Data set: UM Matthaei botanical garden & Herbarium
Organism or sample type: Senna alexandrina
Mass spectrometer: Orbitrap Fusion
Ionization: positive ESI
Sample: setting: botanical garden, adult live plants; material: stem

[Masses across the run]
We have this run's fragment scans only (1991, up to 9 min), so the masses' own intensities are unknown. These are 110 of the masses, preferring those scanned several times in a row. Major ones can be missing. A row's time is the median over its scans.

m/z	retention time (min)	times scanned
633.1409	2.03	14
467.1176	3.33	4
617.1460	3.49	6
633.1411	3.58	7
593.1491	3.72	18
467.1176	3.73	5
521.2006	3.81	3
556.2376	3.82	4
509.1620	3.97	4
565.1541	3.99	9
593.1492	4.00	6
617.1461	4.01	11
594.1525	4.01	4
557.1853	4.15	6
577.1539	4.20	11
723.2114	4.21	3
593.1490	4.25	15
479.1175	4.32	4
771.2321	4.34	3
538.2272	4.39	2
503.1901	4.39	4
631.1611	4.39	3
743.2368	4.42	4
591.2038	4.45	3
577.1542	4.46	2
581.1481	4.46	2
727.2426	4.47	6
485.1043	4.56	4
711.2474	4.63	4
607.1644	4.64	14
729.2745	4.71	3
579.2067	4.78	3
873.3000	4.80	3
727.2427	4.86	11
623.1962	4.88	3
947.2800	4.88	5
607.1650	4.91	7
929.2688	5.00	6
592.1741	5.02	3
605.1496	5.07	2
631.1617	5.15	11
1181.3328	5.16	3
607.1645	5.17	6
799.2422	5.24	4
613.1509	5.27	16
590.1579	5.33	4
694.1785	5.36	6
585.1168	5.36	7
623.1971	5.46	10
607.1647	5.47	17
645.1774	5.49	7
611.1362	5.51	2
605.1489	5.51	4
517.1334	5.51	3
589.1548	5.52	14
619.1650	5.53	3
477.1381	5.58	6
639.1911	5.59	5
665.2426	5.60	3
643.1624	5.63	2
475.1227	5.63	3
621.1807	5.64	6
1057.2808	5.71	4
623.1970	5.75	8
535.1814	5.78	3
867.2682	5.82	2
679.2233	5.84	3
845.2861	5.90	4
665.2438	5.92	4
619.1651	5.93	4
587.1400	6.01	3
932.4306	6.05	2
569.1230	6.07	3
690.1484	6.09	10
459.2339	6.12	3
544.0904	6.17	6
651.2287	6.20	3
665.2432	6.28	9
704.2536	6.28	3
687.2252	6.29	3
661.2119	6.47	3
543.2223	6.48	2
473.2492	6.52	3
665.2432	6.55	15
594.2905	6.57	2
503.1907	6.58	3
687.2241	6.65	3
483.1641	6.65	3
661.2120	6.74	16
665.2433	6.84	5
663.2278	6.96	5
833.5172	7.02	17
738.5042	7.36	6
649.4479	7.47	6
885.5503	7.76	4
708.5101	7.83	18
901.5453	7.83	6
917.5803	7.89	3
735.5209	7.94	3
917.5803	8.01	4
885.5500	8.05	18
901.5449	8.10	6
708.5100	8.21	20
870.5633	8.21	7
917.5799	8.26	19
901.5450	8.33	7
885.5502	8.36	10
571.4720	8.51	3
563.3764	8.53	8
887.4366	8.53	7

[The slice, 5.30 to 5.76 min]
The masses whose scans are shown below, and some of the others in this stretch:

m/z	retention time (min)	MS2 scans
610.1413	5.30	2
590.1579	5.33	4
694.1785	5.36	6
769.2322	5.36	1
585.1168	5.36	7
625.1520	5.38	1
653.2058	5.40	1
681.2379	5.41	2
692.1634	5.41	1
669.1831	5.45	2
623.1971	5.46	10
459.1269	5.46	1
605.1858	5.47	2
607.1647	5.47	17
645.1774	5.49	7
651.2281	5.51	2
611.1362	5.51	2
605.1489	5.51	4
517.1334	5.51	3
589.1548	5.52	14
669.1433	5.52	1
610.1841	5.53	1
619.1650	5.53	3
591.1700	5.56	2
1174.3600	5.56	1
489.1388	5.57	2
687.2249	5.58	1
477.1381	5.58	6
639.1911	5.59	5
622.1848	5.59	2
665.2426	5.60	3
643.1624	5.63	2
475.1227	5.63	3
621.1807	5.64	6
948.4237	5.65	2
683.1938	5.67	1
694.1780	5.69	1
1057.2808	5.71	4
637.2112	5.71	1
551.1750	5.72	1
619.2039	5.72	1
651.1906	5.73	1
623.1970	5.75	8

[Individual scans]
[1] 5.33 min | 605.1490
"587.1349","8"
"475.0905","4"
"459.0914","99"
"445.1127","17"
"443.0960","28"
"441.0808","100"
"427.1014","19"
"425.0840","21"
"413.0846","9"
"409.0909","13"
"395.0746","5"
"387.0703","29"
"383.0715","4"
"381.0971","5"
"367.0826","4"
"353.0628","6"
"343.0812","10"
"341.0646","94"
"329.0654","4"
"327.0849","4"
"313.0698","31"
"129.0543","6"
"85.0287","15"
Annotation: Likely formula C28H28O15 ([M+H]+, ion C28H29O15+).

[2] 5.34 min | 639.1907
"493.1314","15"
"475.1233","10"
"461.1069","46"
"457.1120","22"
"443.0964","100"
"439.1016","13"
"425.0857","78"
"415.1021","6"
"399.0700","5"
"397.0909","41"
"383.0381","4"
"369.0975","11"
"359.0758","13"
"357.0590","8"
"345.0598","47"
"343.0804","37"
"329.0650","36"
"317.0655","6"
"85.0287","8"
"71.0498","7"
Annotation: Ion formula C29H35O16+; adduct and structure open.

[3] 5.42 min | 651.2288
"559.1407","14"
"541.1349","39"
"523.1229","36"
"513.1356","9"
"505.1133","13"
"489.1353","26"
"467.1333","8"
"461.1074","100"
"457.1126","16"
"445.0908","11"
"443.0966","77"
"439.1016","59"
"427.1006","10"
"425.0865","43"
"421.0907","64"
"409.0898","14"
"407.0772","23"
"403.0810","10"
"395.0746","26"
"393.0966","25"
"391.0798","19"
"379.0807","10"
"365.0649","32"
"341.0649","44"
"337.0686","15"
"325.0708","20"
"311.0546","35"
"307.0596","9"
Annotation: Best ion formula, uncertain: C35H36N2NaO9+. Another ion of the same compound would help confirm this.
Peak assignments: 541.1349 C28H24NNaO9+•; 523.1229 C28H22NNaO8+•; 505.1133 C28H20NNaO7+•; 467.1333 C25H23O9+; 461.1074 C23H20NNaO8+•; 457.1126 C24H20NNaO7+•; 445.0908 C23H18NaO8+; 427.1006 C20H20NaO9+; 425.0865 C22H17O9+; 421.0907 C21H18NaO8+; 409.0898 C20H18NaO8+; 407.0772 C22H15O8+; 403.0810 C23H15O7+; 395.0746 C19H16NaO8+; 393.0966 C22H17O7+; 391.0798 C20H16NaO7+; 379.0807 C21H15O7+; 365.0649 C20H13O7+; 341.0649 C18H13O7+; 337.0686 C17H14NaO6+; 325.0708 C18H13O6+; 311.0546 C17H11O6+; 307.0596 C18H11O5+

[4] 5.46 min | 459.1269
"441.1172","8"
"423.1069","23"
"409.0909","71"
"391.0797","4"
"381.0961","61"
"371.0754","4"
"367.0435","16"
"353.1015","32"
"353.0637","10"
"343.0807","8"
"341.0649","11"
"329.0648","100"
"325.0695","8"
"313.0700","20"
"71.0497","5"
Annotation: Best ion formula, uncertain: C23H23O10+. A better scan would help confirm this.

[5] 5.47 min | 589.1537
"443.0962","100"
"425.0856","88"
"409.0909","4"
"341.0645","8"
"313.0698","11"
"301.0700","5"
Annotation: Likely formula C28H28O14 ([M+H]+, ion C28H29O14+).

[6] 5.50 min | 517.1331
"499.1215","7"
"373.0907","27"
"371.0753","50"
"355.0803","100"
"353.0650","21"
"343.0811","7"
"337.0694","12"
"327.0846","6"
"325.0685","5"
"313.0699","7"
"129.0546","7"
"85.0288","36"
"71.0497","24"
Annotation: Ion formula C25H25O12+; adduct and structure open.

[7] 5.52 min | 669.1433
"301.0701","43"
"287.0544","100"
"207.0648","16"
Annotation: Best ion formula, uncertain: C32H29O16+. A better scan would help confirm this.
Peak assignments: 301.0701 C16H13O6+; 287.0544 C15H11O6+; 207.0648 C11H11O4+

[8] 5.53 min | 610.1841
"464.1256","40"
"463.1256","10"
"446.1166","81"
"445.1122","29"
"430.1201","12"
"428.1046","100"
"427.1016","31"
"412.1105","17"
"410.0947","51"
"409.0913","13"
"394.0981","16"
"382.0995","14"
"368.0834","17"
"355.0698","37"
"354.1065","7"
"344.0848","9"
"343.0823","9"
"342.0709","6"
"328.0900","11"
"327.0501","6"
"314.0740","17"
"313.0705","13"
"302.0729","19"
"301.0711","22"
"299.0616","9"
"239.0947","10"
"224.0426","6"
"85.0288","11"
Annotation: Ion formula C28H33O15+; adduct and structure open. The selected precursor is its M+1 isotope peak.

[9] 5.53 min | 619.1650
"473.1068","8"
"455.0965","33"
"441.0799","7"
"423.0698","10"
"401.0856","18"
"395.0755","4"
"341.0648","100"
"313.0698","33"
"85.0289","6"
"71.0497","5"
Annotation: Likely formula C29H30O15 ([M+H]+, ion C29H31O15+).

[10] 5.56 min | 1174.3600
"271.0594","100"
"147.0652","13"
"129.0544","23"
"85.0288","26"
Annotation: Tentatively Rhoifolin, CC1OC(OC2C(Oc3cc(O)c4c(=O)cc(-c5ccc(O)cc5)oc4c3)OC(CO)C(O)C2O)C(O)C(O)C1O or a related isomer (C27H30O14, [2M+NH4]+). Another ion of the same compound would help confirm this.
Peak assignments: 271.0594 C15H11O5+; 147.0652 C6H11O4+; 129.0544 C6H9O3+; 85.0288 C4H5O2+

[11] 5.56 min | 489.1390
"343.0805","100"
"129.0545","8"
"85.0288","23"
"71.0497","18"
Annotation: Likely formula C24H24O11 ([M+H]+, ion C24H25O11+).

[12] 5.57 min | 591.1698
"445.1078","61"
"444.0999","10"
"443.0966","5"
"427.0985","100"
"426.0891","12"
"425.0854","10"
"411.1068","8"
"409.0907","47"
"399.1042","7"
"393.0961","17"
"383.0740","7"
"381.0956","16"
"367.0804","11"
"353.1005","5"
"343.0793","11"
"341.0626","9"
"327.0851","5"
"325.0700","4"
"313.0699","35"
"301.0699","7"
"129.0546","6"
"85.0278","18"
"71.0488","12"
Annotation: Likely formula C28H30O14 ([M+H]+, ion C28H31O14+).

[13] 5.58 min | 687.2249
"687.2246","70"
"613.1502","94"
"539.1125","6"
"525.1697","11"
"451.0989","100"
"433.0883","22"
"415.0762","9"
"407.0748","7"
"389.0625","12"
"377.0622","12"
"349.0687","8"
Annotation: Ion formula C32H40NaO15+; adduct and structure open. Another ion of the same compound would help confirm this.

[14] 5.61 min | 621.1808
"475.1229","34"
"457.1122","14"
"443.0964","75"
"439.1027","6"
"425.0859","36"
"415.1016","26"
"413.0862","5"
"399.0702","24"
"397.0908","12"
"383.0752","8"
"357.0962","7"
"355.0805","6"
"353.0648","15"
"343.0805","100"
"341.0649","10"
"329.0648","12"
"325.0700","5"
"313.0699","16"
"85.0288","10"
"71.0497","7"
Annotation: Likely formula C29H32O15 ([M+H]+, ion C29H33O15+).
Peak assignments: 475.1229 C23H23O11+; 457.1122 C23H21O10+; 443.0964 C22H19O10+; 439.1027 C23H19O9+; 425.0859 C22H17O9+; 415.1016 C21H19O9+; 413.0862 C21H17O9+; 357.0962 C19H17O7+; 341.0649 C18H13O7+; 325.0700 C18H13O6+; 85.0288 C4H5O2+; 71.0497 C4H7O+

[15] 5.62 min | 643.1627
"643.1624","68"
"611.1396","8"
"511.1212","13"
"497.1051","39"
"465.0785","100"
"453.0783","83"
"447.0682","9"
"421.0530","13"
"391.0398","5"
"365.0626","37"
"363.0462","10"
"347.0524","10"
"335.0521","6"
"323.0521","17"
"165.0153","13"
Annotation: Appears at about the same time as scan 14, and the two masses fit one molecule, C29H32O15, as [M+H]+ there and [M+Na]+ here. That would make the ion C29H32NaO15+.
Peak assignments: 643.1624 precursor; 511.1212 C24H24NaO11+; 497.1051 C23H22NaO11+; 465.0785 C22H18NaO10+; 453.0783 C21H18NaO10+; 447.0682 C22H16NaO9+; 421.0530 C20H14NaO9+; 365.0626 C18H14NaO7+; 347.0524 C18H12NaO6+; 335.0521 C17H12NaO6+; 323.0521 C16H12NaO6+; 165.0153 C6H6NaO4+

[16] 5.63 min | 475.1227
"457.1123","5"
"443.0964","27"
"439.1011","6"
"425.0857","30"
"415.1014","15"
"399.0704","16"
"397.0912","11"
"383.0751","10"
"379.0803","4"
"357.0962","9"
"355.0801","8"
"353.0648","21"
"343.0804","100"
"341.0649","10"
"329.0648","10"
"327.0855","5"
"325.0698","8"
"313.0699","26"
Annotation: Likely formula C23H22O11 ([M+H]+, ion C23H23O11+).

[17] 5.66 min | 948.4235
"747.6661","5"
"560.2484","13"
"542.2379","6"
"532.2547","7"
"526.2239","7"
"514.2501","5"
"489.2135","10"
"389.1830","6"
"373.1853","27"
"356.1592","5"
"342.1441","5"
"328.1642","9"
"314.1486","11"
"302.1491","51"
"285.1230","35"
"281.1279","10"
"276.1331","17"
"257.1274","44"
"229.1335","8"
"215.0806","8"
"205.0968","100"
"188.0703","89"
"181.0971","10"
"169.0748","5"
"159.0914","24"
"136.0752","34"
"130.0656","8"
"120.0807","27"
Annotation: Likely formula C49H57N9O11 ([M+H]+, ion C49H58N9O11+).
Peak assignments: 373.1853 C18H29O8+; 314.1486 C15H18N6O2+•; 302.1491 C14H18N6O2+•; 285.1230 C16H17N2O3+; 281.1279 C17H17N2O2+; 276.1331 C12H16N6O2+•; 257.1274 C13H15N5O+•; 229.1335 C14H17N2O+; 205.0968 C11H13N2O2+; 188.0703 C11H10NO2+; 181.0971 C9H13N2O2+; 159.0914 C10H11N2+; 136.0752 C8H10NO+; 130.0656 C9H8N+; 120.0807 C8H10N+

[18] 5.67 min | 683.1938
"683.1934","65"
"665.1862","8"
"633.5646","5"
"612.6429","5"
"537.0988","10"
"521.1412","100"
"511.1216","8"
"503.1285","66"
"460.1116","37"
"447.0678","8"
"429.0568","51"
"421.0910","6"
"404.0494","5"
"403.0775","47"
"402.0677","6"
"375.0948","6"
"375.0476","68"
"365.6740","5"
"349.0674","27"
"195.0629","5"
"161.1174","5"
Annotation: Best ion formula, uncertain: C32H36NaO15+. Another ion of the same compound would help confirm this.

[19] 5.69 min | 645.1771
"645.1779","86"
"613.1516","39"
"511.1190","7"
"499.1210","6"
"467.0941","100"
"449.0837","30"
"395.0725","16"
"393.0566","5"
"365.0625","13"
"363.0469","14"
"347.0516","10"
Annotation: Likely formula C29H34O15 ([M+Na]+, ion C29H34NaO15+).
Peak assignments: 645.1779 precursor; 613.1516 C28H30NaO14+; 499.1210 C23H24NaO11+; 467.0941 C22H20NaO10+; 449.0837 C22H18NaO9+; 365.0625 C18H14NaO7+; 363.0469 C18H12NaO7+

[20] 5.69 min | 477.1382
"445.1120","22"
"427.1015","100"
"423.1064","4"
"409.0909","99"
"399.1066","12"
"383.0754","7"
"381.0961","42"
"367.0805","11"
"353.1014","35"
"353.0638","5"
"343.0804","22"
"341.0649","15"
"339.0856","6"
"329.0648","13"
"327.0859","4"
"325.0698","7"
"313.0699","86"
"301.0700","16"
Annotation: Likely formula C23H24O11 ([M+H]+, ion C23H25O11+).

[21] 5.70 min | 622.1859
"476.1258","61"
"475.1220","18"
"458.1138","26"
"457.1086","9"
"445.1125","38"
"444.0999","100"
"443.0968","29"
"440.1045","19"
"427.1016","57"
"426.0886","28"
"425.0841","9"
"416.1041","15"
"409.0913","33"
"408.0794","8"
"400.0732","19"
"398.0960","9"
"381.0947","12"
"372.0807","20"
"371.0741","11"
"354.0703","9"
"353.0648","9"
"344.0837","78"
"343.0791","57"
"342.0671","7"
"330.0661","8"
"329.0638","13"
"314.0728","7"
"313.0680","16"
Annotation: Best ion formula, uncertain: C29H33O15+. The selected precursor is its M+1 isotope peak.

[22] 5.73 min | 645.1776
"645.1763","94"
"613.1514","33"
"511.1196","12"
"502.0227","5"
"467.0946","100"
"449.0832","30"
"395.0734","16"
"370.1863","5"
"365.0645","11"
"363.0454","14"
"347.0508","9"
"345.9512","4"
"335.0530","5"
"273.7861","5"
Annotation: Likely formula C29H34O15 ([M+Na]+, ion C29H34NaO15+). Likely class: Flavonoids.
Peak assignments: 645.1763 precursor; 467.0946 C22H20NaO10+; 395.0734 C19H16NaO8+; 365.0645 C18H14NaO7+; 335.0530 C17H12NaO6+

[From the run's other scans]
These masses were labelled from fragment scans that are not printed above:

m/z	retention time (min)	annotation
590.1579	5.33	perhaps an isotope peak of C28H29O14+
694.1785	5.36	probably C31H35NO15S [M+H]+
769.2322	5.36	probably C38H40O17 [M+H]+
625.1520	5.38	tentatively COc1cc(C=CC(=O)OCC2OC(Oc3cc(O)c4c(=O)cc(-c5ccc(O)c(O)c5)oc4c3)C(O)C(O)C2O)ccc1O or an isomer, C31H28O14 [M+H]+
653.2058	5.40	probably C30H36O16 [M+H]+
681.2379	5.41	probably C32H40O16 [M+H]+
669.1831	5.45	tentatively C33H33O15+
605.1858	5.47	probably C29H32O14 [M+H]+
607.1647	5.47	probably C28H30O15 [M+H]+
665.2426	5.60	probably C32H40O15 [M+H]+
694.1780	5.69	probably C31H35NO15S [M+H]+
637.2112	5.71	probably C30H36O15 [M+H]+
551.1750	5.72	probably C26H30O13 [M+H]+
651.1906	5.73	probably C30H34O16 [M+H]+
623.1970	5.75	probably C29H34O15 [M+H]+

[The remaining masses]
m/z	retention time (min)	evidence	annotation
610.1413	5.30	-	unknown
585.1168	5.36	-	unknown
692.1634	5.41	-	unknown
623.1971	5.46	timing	probably [M+H]+ of the molecule that gives 645.1774 (C29H34O15)
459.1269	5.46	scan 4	tentatively C23H23O10+
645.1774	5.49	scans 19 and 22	probably C29H34O15 [M+Na]+
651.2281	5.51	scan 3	tentatively C35H36N2NaO9+
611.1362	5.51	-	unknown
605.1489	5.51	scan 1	probably C28H28O15 [M+H]+
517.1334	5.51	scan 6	probably C25H25O12+
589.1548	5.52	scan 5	probably C28H28O14 [M+H]+
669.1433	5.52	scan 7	tentatively C32H29O16+
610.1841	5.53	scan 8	perhaps an isotope peak of C28H33O15+
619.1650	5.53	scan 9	probably C29H30O15 [M+H]+
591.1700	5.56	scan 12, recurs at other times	probably C28H30O14 [M+H]+ (perhaps background, or a peak's tail)
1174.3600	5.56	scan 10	tentatively Rhoifolin or an isomer, C27H30O14 [2M+NH4]+
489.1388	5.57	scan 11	probably C24H24O11 [M+H]+
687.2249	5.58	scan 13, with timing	probably [M+Na]+ of the molecule that gives 665.2426 (C32H40O15)
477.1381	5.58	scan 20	probably C23H24O11 [M+H]+
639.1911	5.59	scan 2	probably C29H35O16+
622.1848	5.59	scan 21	perhaps an isotope peak of C29H33O15+
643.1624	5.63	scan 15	probably C29H32O15 [M+Na]+
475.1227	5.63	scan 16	probably C23H22O11 [M+H]+
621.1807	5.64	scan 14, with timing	probably [M+H]+ of the molecule that gives 643.1624 (C29H32O15)
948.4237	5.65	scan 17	probably C49H57N9O11 [M+H]+
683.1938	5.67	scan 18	tentatively C32H36NaO15+
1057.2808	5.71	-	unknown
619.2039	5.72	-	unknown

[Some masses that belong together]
- At 5.49 min, 2 masses probably come from one molecule, C29H34O15: 645.1774 [M+Na]+ and 623.1971 [M+H]+.
- At 5.60 min, 2 masses probably come from one molecule, C32H40O15: 665.2426 [M+H]+ and 687.2249 [M+Na]+.
- At 5.63 min, 2 masses probably come from one molecule, C29H32O15: 643.1624 [M+Na]+ and 621.1807 [M+H]+.